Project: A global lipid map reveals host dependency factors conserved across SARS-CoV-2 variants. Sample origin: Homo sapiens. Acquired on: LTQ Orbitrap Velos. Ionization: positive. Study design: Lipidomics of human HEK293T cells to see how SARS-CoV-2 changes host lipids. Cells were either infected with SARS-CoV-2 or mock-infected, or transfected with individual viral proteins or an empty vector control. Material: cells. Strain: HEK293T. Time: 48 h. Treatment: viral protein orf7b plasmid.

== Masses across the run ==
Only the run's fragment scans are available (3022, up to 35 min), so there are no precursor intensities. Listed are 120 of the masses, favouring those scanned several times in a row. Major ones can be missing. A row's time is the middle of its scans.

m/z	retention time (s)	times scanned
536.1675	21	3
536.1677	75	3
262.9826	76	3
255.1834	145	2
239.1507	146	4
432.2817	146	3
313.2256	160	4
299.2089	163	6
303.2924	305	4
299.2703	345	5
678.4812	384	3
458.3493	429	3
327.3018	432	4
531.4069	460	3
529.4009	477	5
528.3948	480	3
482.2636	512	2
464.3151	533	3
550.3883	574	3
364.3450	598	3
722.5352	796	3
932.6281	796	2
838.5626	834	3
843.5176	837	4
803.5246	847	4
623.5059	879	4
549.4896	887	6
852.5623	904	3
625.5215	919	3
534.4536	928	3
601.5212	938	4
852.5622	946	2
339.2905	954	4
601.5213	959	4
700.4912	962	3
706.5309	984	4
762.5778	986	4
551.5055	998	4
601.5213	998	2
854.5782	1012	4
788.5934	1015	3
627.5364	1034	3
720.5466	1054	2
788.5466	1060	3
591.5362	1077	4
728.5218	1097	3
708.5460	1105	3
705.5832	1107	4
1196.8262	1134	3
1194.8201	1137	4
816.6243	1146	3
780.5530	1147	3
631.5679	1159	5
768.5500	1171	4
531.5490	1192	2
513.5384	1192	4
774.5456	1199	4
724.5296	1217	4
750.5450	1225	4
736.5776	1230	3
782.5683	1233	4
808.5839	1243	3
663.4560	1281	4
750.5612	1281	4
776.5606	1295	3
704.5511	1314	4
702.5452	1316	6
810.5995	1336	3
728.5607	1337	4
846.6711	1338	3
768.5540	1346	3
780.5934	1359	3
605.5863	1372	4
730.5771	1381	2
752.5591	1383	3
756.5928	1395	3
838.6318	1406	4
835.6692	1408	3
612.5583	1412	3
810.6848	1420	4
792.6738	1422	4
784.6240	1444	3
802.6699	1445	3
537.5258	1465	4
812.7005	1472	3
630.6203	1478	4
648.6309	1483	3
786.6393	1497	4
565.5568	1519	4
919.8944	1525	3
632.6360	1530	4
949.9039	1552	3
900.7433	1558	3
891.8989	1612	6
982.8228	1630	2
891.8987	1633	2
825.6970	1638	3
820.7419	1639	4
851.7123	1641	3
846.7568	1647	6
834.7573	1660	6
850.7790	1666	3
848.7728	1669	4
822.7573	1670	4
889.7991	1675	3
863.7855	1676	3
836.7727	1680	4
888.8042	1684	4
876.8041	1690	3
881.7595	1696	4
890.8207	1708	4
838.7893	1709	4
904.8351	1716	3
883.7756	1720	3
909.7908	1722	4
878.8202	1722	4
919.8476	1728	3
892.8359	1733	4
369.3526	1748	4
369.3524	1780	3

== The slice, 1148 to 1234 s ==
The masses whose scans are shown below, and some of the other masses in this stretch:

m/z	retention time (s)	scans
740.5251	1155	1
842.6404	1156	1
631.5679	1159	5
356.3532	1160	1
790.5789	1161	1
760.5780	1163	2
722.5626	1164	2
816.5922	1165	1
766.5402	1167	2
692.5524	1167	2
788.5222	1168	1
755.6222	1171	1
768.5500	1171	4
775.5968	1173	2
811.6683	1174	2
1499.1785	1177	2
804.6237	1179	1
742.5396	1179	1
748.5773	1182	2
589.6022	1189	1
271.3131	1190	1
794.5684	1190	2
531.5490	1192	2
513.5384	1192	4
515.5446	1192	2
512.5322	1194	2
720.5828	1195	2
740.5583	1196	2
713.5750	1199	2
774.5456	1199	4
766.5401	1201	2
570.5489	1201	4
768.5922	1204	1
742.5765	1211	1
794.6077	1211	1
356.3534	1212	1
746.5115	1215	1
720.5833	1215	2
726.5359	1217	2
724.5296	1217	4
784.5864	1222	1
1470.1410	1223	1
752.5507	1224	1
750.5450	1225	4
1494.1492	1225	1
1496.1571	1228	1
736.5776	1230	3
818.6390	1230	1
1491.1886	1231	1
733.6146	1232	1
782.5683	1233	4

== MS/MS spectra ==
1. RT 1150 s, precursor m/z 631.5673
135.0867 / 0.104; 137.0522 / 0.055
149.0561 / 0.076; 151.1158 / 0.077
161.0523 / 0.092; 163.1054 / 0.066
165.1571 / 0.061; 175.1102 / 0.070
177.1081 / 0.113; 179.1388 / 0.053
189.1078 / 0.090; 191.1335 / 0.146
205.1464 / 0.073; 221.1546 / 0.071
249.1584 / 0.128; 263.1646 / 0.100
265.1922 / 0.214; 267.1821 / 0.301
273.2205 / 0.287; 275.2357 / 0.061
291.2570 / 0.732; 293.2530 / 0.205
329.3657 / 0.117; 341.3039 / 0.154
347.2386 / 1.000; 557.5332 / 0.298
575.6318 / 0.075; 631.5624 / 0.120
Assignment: Tentative composition C41H75O4+. A better scan would help confirm this. Some main peaks are unassigned, so the spectrum may be mixed.

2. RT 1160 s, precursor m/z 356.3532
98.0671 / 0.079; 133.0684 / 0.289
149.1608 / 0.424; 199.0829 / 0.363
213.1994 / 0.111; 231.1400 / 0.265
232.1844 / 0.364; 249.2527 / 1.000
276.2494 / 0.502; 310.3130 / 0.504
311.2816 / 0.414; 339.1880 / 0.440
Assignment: The ion is C22H46NO2+. Some main peaks are unassigned, so the spectrum may be mixed.

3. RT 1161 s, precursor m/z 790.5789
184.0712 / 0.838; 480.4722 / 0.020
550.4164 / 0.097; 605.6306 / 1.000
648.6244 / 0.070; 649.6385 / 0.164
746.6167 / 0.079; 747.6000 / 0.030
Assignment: Tentative composition C46H81NO7P+. A better scan would help confirm this. Some main peaks are unassigned, so the spectrum may be mixed.

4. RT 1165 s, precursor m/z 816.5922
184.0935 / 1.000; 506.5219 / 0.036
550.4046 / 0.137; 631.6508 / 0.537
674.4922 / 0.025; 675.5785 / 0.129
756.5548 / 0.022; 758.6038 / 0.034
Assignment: Tentative composition C48H83NO7P+. A better scan would help confirm this.

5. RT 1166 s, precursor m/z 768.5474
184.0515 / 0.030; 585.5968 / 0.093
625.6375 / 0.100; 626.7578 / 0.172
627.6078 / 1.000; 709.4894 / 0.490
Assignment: The ion is C43H77NO8P+. The selected precursor is its M+2 isotope peak.

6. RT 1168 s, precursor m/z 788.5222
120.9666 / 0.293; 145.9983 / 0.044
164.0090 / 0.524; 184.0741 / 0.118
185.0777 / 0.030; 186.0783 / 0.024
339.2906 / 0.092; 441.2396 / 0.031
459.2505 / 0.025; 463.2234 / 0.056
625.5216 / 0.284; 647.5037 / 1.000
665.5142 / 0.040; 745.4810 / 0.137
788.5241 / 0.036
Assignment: Tentative composition C43H76NNaO8P+. Likely class: Glycerophospholipids.
Fragment ions: 145.9983: C2H6NNaO3P+; 164.0090: C2H8NNaO4P+; 339.2906: C21H39O3+; 463.2234: C23H37NaO6P+; 625.5216: C41H69O4+; 745.4810: C41H71NaO8P+; 788.5241: precursor

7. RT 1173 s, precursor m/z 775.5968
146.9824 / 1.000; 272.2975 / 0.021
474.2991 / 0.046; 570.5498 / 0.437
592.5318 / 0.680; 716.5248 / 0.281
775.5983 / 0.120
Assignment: Tentative composition C42H84N2O8P+. A better scan would help confirm this.
Fragment ions: 474.2991: C24H45NO6P+; 570.5498: C38H70N2O+•; 592.5318: C37H70NO4+; 716.5248: C39H75NO8P+; 775.5983: precursor

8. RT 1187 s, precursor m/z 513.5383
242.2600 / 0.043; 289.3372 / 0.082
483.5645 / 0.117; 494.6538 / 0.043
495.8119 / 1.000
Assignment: Reads as inorganic or metal-containing ion. A better scan would help confirm this.

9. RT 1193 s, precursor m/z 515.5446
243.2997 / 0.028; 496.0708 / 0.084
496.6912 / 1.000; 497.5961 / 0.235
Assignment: Reads as inorganic or metal-containing ion.

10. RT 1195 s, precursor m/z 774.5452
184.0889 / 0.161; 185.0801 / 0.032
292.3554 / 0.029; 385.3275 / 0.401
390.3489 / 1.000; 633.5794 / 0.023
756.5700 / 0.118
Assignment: Tentative composition C45H77NO7P+. A better scan would help confirm this.

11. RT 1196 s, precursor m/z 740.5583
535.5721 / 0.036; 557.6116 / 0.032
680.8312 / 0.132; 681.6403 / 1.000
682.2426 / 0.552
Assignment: Tentative composition C40H80NNaO7P+. A better scan would help confirm this. Some main peaks are unassigned, so the spectrum may be mixed.

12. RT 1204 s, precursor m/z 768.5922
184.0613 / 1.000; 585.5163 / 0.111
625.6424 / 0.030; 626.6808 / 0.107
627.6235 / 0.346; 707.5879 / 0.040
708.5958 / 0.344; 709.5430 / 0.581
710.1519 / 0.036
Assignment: Tentative composition C44H83NO7P+. A better scan would help confirm this.
Fragment ions: 184.0613: C8H10NO4+; 709.5430: C41H76NO6P+•

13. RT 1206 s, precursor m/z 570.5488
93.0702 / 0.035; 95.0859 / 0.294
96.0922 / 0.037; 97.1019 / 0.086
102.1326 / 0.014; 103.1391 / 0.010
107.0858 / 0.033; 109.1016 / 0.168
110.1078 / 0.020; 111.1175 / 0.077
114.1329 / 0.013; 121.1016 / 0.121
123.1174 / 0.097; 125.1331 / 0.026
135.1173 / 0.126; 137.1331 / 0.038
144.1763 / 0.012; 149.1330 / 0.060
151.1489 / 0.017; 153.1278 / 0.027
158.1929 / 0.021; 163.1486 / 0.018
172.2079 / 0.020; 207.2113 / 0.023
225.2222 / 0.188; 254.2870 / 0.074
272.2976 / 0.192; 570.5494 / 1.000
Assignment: Low-mass fragments fit 163.1486 C12H19+, 153.1278 C10H17O+, 151.1489 C11H19+, 149.1330 C11H17+, 137.1331 C10H17+, 135.1173 C10H15+, 125.1331 C9H17+, 123.1174 C9H15+, 121.1016 C9H13+, 111.1175 C8H15+, 109.1016 C8H13+, 107.0858 C8H11+, 97.1019 C7H13+, 95.0859 C7H11+, 93.0702 C7H9+. No confident formula. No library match.

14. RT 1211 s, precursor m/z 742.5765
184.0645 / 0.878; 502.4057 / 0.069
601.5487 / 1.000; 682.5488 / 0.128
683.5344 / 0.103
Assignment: Tentative composition C42H81NO7P+. A better scan would help confirm this.

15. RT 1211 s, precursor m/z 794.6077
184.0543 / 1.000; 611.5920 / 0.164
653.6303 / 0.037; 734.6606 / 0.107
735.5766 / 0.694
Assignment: Tentative composition C46H85NO7P+. A better scan would help confirm this. Some main peaks are unassigned, so the spectrum may be mixed.

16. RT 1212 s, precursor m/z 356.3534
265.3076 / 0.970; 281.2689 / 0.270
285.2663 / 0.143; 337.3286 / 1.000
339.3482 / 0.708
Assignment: The ion is C22H46NO2+.

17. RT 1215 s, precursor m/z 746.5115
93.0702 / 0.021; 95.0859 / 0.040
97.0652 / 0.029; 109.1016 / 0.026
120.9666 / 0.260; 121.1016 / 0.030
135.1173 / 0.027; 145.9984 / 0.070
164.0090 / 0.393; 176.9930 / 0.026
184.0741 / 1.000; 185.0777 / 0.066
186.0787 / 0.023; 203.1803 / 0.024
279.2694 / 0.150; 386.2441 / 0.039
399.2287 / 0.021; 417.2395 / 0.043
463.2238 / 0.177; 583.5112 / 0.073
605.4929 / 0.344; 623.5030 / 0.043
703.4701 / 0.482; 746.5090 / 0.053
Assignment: Tentative composition C41H74NNaO7P+. Likely class: Glycerophospholipids.
Fragment ions: 145.9984: C2H6NNaO3P+; 164.0090: C2H8NNaO4P+; 279.2694: C19H35O+; 417.2395: C19H39NaO6P+; 463.2238: C23H37NaO6P+; 583.5112: C39H67O3+; 703.4701: C39H69NaO7P+; 746.5090: precursor

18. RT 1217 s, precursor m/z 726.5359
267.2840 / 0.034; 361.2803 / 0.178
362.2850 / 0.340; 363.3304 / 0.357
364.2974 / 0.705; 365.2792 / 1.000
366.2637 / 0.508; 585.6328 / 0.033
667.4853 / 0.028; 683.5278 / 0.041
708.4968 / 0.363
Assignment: Tentative composition C41H75NO7P+. The selected precursor is its M+2 isotope peak.

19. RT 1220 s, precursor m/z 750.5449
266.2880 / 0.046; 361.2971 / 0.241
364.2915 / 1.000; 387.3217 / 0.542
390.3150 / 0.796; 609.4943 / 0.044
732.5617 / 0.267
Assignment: The ion is C43H77NO7P+. A better scan would help confirm this.

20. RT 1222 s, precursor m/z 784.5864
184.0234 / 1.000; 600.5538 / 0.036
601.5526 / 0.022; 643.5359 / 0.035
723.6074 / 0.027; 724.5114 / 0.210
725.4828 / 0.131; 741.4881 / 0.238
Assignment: Tentative composition C44H83NO8P+. A better scan would help confirm this.

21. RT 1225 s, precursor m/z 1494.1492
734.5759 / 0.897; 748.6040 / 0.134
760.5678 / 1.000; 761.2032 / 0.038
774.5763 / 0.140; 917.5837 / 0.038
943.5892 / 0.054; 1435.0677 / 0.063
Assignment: Tentative composition C80H164N2NaO16P2+. Another ion of the same compound would help confirm this. Some main peaks are unassigned, so the spectrum may be mixed.

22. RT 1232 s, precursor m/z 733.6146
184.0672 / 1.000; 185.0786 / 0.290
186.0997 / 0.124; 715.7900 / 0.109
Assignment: Tentative composition C41H84N2O6P+. The selected precursor is its M+2 isotope peak.

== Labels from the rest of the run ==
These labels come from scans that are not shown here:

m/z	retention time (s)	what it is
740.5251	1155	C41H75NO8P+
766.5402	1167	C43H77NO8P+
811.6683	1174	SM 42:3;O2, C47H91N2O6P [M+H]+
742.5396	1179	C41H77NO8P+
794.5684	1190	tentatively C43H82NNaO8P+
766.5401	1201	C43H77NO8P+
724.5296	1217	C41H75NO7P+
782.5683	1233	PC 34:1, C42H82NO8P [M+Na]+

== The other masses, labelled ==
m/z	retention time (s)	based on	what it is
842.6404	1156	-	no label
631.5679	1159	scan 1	tentatively C41H75O4+ (the spectrum may be mixed)
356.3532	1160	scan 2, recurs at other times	probably C22H46NO2+ (the spectrum may be mixed) (perhaps background, or a peak's tail)
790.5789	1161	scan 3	tentatively C46H81NO7P+ (the spectrum may be mixed)
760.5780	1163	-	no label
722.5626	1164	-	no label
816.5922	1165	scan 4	tentatively C48H83NO7P+
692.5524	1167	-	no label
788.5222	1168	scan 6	tentatively C43H76NNaO8P+
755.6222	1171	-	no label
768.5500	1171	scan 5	perhaps an isotope peak of C43H77NO8P+
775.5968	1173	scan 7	tentatively C42H84N2O8P+
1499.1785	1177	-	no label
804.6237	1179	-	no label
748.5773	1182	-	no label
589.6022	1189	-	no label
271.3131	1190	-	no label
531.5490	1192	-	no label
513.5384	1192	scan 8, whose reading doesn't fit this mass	no label
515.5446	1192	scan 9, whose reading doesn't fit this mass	no label
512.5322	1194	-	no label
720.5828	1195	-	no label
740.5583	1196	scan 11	tentatively C40H80NNaO7P+ (the spectrum may be mixed)
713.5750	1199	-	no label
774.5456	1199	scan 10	tentatively C45H77NO7P+
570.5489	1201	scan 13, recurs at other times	no label (perhaps background, or a peak's tail)
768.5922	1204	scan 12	tentatively C44H83NO7P+
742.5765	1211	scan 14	tentatively C42H81NO7P+
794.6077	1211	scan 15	tentatively C46H85NO7P+ (the spectrum may be mixed)
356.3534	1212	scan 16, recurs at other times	probably C22H46NO2+ (perhaps background, or a peak's tail)
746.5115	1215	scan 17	tentatively C41H74NNaO7P+
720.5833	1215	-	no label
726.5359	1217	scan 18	perhaps an isotope peak of C41H75NO7P+
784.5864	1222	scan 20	tentatively C44H83NO8P+
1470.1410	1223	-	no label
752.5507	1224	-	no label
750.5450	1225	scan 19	probably C43H77NO7P+
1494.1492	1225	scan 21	tentatively C80H164N2NaO16P2+ (the spectrum may be mixed)
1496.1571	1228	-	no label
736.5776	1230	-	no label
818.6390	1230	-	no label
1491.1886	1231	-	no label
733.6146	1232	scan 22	perhaps an isotope peak of C41H84N2O6P+